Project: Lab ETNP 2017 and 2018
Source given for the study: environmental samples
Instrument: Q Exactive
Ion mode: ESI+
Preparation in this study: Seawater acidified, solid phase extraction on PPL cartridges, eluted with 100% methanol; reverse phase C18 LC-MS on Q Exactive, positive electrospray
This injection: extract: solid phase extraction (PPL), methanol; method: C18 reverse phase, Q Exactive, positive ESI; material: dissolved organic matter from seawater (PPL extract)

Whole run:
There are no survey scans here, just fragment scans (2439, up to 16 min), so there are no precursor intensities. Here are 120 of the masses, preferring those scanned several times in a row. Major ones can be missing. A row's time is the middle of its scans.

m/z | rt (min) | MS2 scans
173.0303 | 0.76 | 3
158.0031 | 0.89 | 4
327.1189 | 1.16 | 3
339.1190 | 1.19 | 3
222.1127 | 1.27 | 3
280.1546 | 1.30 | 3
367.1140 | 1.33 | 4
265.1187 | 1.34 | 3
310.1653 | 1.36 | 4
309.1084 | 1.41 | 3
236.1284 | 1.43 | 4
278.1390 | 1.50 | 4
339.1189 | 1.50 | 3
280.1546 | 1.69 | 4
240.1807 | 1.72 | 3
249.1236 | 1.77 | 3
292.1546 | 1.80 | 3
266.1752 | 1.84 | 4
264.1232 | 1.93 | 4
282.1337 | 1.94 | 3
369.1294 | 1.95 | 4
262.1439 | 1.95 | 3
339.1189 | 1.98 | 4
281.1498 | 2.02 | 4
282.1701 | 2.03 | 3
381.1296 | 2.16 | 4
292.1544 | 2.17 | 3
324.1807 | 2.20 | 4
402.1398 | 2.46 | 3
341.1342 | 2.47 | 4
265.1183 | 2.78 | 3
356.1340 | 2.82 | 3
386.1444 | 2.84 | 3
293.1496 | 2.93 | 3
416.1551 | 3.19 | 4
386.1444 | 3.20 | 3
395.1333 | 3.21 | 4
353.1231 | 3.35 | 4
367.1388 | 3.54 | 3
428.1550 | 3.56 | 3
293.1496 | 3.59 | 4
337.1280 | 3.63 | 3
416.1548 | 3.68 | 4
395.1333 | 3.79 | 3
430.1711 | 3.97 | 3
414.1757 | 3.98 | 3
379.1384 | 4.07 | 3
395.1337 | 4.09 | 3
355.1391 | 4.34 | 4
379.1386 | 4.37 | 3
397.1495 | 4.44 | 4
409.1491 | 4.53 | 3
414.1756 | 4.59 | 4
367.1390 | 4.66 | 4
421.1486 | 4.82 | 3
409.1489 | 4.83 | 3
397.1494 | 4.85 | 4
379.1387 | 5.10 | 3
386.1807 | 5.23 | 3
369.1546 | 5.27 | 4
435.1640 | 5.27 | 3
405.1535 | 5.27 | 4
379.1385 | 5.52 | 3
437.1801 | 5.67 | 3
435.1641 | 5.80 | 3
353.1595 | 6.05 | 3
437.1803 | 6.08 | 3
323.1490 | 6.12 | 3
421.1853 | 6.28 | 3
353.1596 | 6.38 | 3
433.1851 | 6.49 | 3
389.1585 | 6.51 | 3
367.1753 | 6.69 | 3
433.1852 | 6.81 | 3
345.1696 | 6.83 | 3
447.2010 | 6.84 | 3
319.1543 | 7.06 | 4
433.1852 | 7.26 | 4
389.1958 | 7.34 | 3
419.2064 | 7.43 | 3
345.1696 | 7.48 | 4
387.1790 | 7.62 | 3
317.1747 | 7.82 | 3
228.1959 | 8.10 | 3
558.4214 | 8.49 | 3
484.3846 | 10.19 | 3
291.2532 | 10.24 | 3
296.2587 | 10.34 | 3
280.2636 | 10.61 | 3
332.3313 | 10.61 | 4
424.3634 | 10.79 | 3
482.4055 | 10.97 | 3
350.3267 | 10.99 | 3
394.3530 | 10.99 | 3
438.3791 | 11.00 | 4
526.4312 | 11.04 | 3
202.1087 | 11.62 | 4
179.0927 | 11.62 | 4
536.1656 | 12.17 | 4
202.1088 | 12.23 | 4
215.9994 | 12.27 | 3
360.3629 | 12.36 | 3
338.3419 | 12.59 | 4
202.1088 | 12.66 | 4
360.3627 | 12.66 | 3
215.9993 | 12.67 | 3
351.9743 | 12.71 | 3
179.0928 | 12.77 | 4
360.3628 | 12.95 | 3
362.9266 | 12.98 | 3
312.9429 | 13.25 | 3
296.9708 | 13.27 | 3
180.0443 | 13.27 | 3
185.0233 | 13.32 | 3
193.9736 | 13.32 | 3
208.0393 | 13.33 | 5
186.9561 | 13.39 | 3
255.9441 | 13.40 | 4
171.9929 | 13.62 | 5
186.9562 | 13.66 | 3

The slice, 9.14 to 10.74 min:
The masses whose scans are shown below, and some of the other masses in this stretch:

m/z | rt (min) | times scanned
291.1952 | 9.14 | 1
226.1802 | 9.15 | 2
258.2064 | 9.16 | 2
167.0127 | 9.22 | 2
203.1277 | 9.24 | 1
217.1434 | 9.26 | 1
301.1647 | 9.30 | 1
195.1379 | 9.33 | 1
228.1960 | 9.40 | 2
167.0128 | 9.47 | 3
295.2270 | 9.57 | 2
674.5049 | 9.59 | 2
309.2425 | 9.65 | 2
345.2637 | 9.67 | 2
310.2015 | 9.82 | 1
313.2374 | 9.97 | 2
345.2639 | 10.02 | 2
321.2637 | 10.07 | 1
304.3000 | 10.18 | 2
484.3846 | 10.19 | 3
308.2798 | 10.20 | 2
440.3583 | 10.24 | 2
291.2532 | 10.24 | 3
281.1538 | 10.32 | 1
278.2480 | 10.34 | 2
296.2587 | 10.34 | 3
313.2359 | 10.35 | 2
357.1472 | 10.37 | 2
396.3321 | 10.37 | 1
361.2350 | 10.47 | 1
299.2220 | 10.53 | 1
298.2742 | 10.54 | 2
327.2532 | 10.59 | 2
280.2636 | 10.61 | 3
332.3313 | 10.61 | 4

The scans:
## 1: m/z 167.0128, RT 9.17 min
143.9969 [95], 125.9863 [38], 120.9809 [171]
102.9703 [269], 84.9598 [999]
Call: Likely inorganic or metal-containing ion. Confidence 0.80.

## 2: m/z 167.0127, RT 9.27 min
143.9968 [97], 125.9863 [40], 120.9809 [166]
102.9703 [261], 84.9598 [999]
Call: Likely inorganic or metal-containing ion. Confidence 0.80.

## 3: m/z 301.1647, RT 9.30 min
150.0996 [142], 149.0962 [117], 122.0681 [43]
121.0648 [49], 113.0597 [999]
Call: Ion formula probably C15H25O6+. This ion alone may not settle the call. Confidence 0.89.
Assigned peaks: m/z 149.0962 C10H13O+; m/z 121.0648 C8H9O+; m/z 113.0597 C6H9O2+

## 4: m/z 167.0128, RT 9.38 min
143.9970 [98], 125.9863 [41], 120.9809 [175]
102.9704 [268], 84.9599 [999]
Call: Likely inorganic or metal-containing ion. Confidence 0.80.

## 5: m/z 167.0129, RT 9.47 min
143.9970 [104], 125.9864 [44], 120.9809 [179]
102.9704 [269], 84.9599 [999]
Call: Likely inorganic or metal-containing ion. Confidence 0.80.

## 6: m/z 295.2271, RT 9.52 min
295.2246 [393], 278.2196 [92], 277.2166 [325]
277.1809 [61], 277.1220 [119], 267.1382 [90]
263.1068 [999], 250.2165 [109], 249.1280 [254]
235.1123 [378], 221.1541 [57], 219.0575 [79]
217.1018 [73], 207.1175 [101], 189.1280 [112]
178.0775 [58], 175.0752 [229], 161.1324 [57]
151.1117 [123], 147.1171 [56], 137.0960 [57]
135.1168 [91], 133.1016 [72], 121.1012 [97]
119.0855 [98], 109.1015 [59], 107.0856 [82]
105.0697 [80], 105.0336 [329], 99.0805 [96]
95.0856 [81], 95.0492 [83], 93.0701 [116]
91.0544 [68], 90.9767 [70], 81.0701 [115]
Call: Likely formula C18H30O3 ([M+H]+, ion C18H31O3+). Some main peaks are unassigned, so the spectrum may be mixed.

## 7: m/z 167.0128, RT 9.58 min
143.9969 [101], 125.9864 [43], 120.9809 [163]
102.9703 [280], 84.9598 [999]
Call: Likely inorganic or metal-containing ion. Confidence 0.80.

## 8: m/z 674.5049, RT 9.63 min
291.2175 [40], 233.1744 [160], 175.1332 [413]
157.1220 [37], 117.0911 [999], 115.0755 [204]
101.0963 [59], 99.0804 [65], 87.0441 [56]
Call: [M+NH4]+ of C33H68O12, probably PPG (11), CC(O)COC(C)COC(C)COC(C)COC(C)COC(C)COC(C)COC(C)COC(C)COC(C)COC(C)CO. Confidence 0.71.
Candidates for C33H68O12 [M+NH4]+, with the chance of each: PPG (11), CC(O)COC(C)COC(C)COC(C)COC(C)COC(C)COC(C)COC(C)COC(C)COC(C)COC(C)CO (0.71); other (0.29)
Assigned peaks: m/z 233.1744 C12H25O4+; m/z 175.1332 C9H19O3+; m/z 117.0911 C6H13O2+; m/z 115.0755 C6H11O2+; m/z 101.0963 C6H13O+; m/z 99.0804 C6H11O+; m/z 87.0441 C4H7O2+

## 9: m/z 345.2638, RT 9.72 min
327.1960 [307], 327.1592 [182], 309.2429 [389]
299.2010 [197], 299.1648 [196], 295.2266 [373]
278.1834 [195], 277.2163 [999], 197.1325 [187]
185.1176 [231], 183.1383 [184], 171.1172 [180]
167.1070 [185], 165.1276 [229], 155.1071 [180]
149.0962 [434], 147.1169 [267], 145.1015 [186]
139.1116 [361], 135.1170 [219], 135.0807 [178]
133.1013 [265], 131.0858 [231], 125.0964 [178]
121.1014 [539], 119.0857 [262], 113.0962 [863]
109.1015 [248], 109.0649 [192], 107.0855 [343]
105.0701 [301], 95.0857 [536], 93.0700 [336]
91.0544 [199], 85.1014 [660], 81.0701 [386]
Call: Tentatively the lipid FA 18:1;O3 methyl ester (C19H36O5, [M+H]+). Confidence 0.52.
Assigned peaks: m/z 309.2429 C19H33O3+ loss of 2 H2O; m/z 295.2266 C18H31O3+; m/z 277.2163 C18H29O2+; m/z 185.1176 C10H17O3+; m/z 183.1383 C11H19O2+; m/z 171.1172 C13H15+; m/z 167.1070 C10H15O2+; m/z 165.1276 C11H17O+; m/z 155.1071 C9H15O2+; m/z 149.0962 C10H13O+; m/z 147.1169 C11H15+; m/z 145.1015 C11H13+; m/z 139.1116 C9H15O+; m/z 135.1170 C10H15+; m/z 135.0807 C9H11O+; m/z 133.1013 C10H13+; m/z 131.0858 C10H11+; m/z 125.0964 C8H13O+; m/z 121.1014 C9H13+; m/z 119.0857 C9H11+; m/z 113.0962 C7H13O+; m/z 109.1015 C8H13+; m/z 109.0649 C7H9O+; m/z 107.0855 C8H11+; m/z 105.0701 C8H9+; m/z 95.0857 C7H11+; m/z 93.0700 C7H9+; m/z 91.0544 C7H7+; m/z 85.1014 C6H13+; m/z 81.0701 C6H9+

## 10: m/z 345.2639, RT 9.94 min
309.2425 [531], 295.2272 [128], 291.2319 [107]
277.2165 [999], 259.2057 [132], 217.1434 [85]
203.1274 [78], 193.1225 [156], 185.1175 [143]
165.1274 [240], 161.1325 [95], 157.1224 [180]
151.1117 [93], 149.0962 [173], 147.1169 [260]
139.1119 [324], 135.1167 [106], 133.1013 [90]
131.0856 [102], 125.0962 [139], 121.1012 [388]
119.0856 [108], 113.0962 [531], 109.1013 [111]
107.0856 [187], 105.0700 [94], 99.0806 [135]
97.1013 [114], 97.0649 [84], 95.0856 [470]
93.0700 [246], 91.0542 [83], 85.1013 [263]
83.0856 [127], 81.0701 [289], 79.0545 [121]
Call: Tentatively the lipid FA 18:1;O3 methyl ester (C19H36O5, [M+H]+). Confidence 0.54.
Assigned peaks: m/z 309.2425 C19H33O3+ loss of 2 H2O; m/z 295.2272 C18H31O3+; m/z 291.2319 C19H31O2+ loss of 3 H2O; m/z 277.2165 C18H29O2+; m/z 259.2057 C18H27O+; m/z 217.1434 C11H21O4+; m/z 203.1274 C10H19O4+; m/z 185.1175 C10H17O3+; m/z 165.1274 C11H17O+; m/z 161.1325 C12H17+; m/z 157.1224 C9H17O2+; m/z 151.1117 C10H15O+; m/z 149.0962 C10H13O+; m/z 147.1169 C11H15+; m/z 139.1119 C9H15O+; m/z 135.1167 C10H15+; m/z 133.1013 C10H13+; m/z 131.0856 C10H11+; m/z 125.0962 C8H13O+; m/z 121.1012 C9H13+; m/z 119.0856 C9H11+; m/z 113.0962 C7H13O+; m/z 109.1013 C8H13+; m/z 107.0856 C8H11+; m/z 105.0700 C8H9+; m/z 99.0806 C6H11O+; m/z 97.1013 C7H13+; m/z 97.0649 C6H9O+; m/z 95.0856 C7H11+; m/z 93.0700 C7H9+; m/z 91.0542 C7H7+; m/z 85.1013 C6H13+; m/z 83.0856 C6H11+; m/z 81.0701 C6H9+; m/z 79.0545 C6H7+

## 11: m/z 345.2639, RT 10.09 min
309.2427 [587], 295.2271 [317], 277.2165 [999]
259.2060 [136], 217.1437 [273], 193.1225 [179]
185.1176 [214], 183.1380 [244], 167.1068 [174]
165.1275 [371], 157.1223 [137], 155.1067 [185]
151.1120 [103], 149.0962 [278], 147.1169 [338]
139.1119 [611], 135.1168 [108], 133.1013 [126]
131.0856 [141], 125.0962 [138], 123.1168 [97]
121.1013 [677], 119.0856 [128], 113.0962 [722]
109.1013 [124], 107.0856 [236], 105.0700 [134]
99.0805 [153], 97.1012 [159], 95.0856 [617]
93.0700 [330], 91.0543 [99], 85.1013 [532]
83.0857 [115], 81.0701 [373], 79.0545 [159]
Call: Tentatively the lipid FA 18:1;O3 methyl ester (C19H36O5, [M+H]+). Confidence 0.54.
Assigned peaks: m/z 309.2427 C19H33O3+ loss of 2 H2O; m/z 295.2271 C18H31O3+; m/z 277.2165 C18H29O2+; m/z 259.2060 C18H27O+; m/z 217.1437 C11H21O4+; m/z 185.1176 C10H17O3+; m/z 183.1380 C11H19O2+; m/z 167.1068 C10H15O2+; m/z 165.1275 C11H17O+; m/z 157.1223 C9H17O2+; m/z 155.1067 C9H15O2+; m/z 151.1120 C10H15O+; m/z 149.0962 C10H13O+; m/z 147.1169 C11H15+; m/z 139.1119 C9H15O+; m/z 135.1168 C10H15+; m/z 133.1013 C10H13+; m/z 131.0856 C10H11+; m/z 125.0962 C8H13O+; m/z 123.1168 C9H15+; m/z 121.1013 C9H13+; m/z 119.0856 C9H11+; m/z 113.0962 C7H13O+; m/z 109.1013 C8H13+; m/z 107.0856 C8H11+; m/z 105.0700 C8H9+; m/z 99.0805 C6H11O+; m/z 97.1012 C7H13+; m/z 95.0856 C7H11+; m/z 93.0700 C7H9+; m/z 91.0543 C7H7+; m/z 85.1013 C6H13+; m/z 83.0857 C6H11+; m/z 81.0701 C6H9+; m/z 79.0545 C6H7+

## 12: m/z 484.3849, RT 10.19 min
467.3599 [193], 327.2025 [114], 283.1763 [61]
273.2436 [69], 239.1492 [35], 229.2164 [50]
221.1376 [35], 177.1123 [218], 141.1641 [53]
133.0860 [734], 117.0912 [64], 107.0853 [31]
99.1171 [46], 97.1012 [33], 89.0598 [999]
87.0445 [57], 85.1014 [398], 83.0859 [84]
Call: Tentatively CCCCCCCCCCOCCOCCOCCOCCOCCOCCOCCO or a related isomer (C24H50O8, [M+NH4]+). Confidence 0.65. Class: Organooxygen compounds.
Assigned peaks: m/z 327.2025 C14H31O8+; m/z 283.1763 C12H27O7+; m/z 229.2164 C14H29O2+; m/z 177.1123 C8H17O4+; m/z 141.1641 C10H21+; m/z 133.0860 C6H13O3+; m/z 117.0912 C6H13O2+; m/z 99.1171 C7H15+; m/z 89.0598 C4H9O2+; m/z 87.0445 C4H7O2+; m/z 85.1014 C6H13+; m/z 83.0859 C6H11+

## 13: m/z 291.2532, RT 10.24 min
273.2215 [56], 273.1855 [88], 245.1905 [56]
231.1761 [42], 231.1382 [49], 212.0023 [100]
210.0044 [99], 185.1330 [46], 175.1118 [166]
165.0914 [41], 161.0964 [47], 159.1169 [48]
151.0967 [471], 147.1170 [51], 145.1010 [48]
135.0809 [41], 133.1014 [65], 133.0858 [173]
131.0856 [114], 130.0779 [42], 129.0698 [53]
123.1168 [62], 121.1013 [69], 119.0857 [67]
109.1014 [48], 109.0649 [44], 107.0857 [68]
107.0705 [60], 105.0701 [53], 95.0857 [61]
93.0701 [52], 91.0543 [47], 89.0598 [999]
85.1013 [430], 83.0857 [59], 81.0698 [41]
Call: Likely formula C16H34O4 ([M+H]+, ion C16H35O4+). Confidence 0.90.
Assigned peaks: m/z 151.0967 C6H15O4+; m/z 147.1170 C11H15+; m/z 133.1014 C10H13+; m/z 123.1168 C9H15+; m/z 121.1013 C9H13+; m/z 119.0857 C9H11+; m/z 109.1014 C8H13+; m/z 109.0649 C7H9O+; m/z 107.0857 C8H11+; m/z 107.0705 C4H11O3+; m/z 105.0701 C8H9+; m/z 95.0857 C7H11+; m/z 93.0701 C7H9+; m/z 91.0543 C7H7+; m/z 85.1013 C6H13+; m/z 83.0857 C6H11+; m/z 81.0698 C6H9+

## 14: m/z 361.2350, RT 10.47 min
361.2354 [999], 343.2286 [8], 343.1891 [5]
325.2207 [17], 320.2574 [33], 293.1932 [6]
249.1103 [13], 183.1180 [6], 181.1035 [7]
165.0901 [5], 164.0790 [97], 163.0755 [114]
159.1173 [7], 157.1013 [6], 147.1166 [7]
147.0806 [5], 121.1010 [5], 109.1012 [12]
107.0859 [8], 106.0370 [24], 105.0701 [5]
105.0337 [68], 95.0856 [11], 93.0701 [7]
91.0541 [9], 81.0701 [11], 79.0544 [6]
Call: Likely formula C20H34O4 ([M+Na]+, ion C20H34NaO4+). Confidence 0.91.
Assigned peaks: m/z 361.2354 C20H34NaO4+ precursor; m/z 249.1103 C12H18NaO4+; m/z 163.0755 C10H11O2+; m/z 159.1173 C12H15+; m/z 157.1013 C12H13+; m/z 147.1166 C11H15+; m/z 147.0806 C10H11O+; m/z 121.1010 C9H13+; m/z 109.1012 C8H13+; m/z 107.0859 C8H11+; m/z 105.0701 C8H9+; m/z 105.0337 C7H5O+; m/z 95.0856 C7H11+; m/z 93.0701 C7H9+; m/z 91.0541 C7H7+; m/z 81.0701 C6H9+; m/z 79.0544 C6H7+

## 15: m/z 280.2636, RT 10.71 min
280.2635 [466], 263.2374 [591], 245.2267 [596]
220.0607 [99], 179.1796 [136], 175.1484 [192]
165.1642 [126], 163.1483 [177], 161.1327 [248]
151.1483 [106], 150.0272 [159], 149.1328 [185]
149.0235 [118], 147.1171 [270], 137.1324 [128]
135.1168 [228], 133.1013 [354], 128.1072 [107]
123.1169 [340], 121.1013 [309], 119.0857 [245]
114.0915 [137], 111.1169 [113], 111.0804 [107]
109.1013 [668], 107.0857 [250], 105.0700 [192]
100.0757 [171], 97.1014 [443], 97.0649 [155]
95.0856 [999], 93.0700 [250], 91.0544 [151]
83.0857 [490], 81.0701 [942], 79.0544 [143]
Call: Likely the lipid FA 18:2 amide (C18H33NO, [M+H]+). Confidence 0.79.
Assigned peaks: m/z 280.2635 C18H34NO+ precursor; m/z 263.2374 C18H31O+ loss of NH3; m/z 245.2267 C18H29+ loss of H2O + NH3; m/z 179.1796 C13H23+; m/z 165.1642 C12H21+; m/z 163.1483 C12H19+; m/z 151.1483 C11H19+; m/z 149.1328 C11H17+; m/z 147.1171 C11H15+; m/z 137.1324 C10H17+; m/z 135.1168 C10H15+; m/z 133.1013 C10H13+; m/z 128.1072 C7H14NO+; m/z 123.1169 C9H15+; m/z 121.1013 C9H13+; m/z 119.0857 C9H11+; m/z 114.0915 C6H12NO+; m/z 111.1169 C8H15+; m/z 111.0804 C7H11O+; m/z 109.1013 C8H13+; m/z 107.0857 C8H11+; m/z 105.0700 C8H9+; m/z 100.0757 C5H10NO+; m/z 97.1014 C7H13+; m/z 97.0649 C6H9O+; m/z 95.0856 C7H11+; m/z 93.0700 C7H9+; m/z 91.0544 C7H7+; m/z 83.0857 C6H11+; m/z 81.0701 C6H9+; m/z 79.0544 C6H7+

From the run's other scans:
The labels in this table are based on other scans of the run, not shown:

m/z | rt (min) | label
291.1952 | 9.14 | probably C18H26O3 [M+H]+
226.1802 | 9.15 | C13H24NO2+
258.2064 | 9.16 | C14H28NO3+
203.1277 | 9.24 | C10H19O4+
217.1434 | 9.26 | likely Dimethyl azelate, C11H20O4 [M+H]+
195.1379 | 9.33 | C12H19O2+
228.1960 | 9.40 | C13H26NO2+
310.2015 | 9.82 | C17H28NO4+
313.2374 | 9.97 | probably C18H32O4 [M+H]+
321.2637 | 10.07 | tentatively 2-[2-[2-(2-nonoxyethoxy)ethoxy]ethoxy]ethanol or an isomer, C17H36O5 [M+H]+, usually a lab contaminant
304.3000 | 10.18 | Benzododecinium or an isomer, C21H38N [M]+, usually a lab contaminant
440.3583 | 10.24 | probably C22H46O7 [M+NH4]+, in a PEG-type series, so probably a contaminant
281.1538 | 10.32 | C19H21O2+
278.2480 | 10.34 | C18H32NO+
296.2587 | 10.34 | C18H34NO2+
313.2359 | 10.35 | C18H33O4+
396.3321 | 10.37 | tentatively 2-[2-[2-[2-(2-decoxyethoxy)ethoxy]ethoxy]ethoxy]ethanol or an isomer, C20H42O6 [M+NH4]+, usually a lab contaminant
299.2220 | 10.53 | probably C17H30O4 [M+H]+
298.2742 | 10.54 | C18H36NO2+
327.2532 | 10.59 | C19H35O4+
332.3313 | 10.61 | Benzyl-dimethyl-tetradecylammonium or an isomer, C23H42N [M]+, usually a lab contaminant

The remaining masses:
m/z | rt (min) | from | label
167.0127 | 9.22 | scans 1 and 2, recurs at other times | probably an inorganic or metal-containing ion (perhaps background, or a peak's tail)
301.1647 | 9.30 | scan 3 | tentatively C15H25O6+
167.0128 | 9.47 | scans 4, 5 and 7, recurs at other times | probably an inorganic or metal-containing ion (perhaps background, or a peak's tail)
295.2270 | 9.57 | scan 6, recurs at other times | probably C18H30O3 [M+H]+ (the spectrum may be mixed) (perhaps background, or a peak's tail)
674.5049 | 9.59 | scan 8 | likely PPG (11), C33H68O12 [M+NH4]+, usually a lab contaminant
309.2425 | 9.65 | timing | probably [M+H-2H2O]+ of the molecule that gives 345.2637 (tentatively FA 18:1;O3 methyl ester)
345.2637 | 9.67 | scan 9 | tentatively FA 18:1;O3 methyl ester, C19H36O5 [M+H]+
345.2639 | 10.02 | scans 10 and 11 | tentatively FA 18:1;O3 methyl ester, C19H36O5 [M+H]+
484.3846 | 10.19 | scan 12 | tentatively CCCCCCCCCCOCCOCCOCCOCCOCCOCCOCCO or an isomer, C24H50O8 [M+NH4]+, usually a lab contaminant
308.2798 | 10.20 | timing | probably [M+NH4]+ of the molecule that gives 291.2532 (C16H34O4)
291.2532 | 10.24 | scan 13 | probably C16H34O4 [M+H]+
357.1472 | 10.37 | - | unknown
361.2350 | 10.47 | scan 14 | probably C20H34O4 [M+Na]+
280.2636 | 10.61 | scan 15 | likely FA 18:2 amide, C18H33NO [M+H]+

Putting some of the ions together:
- At 9.67 min, 2 masses probably come from one molecule, tentatively FA 18:1;O3 methyl ester (C19H36O5): 345.2637 [M+H]+ and 309.2425 [M+H-2H2O]+.
- At 10.24 min, 2 masses probably come from one molecule, C16H34O4: 291.2532 [M+H]+ and 308.2798 [M+NH4]+.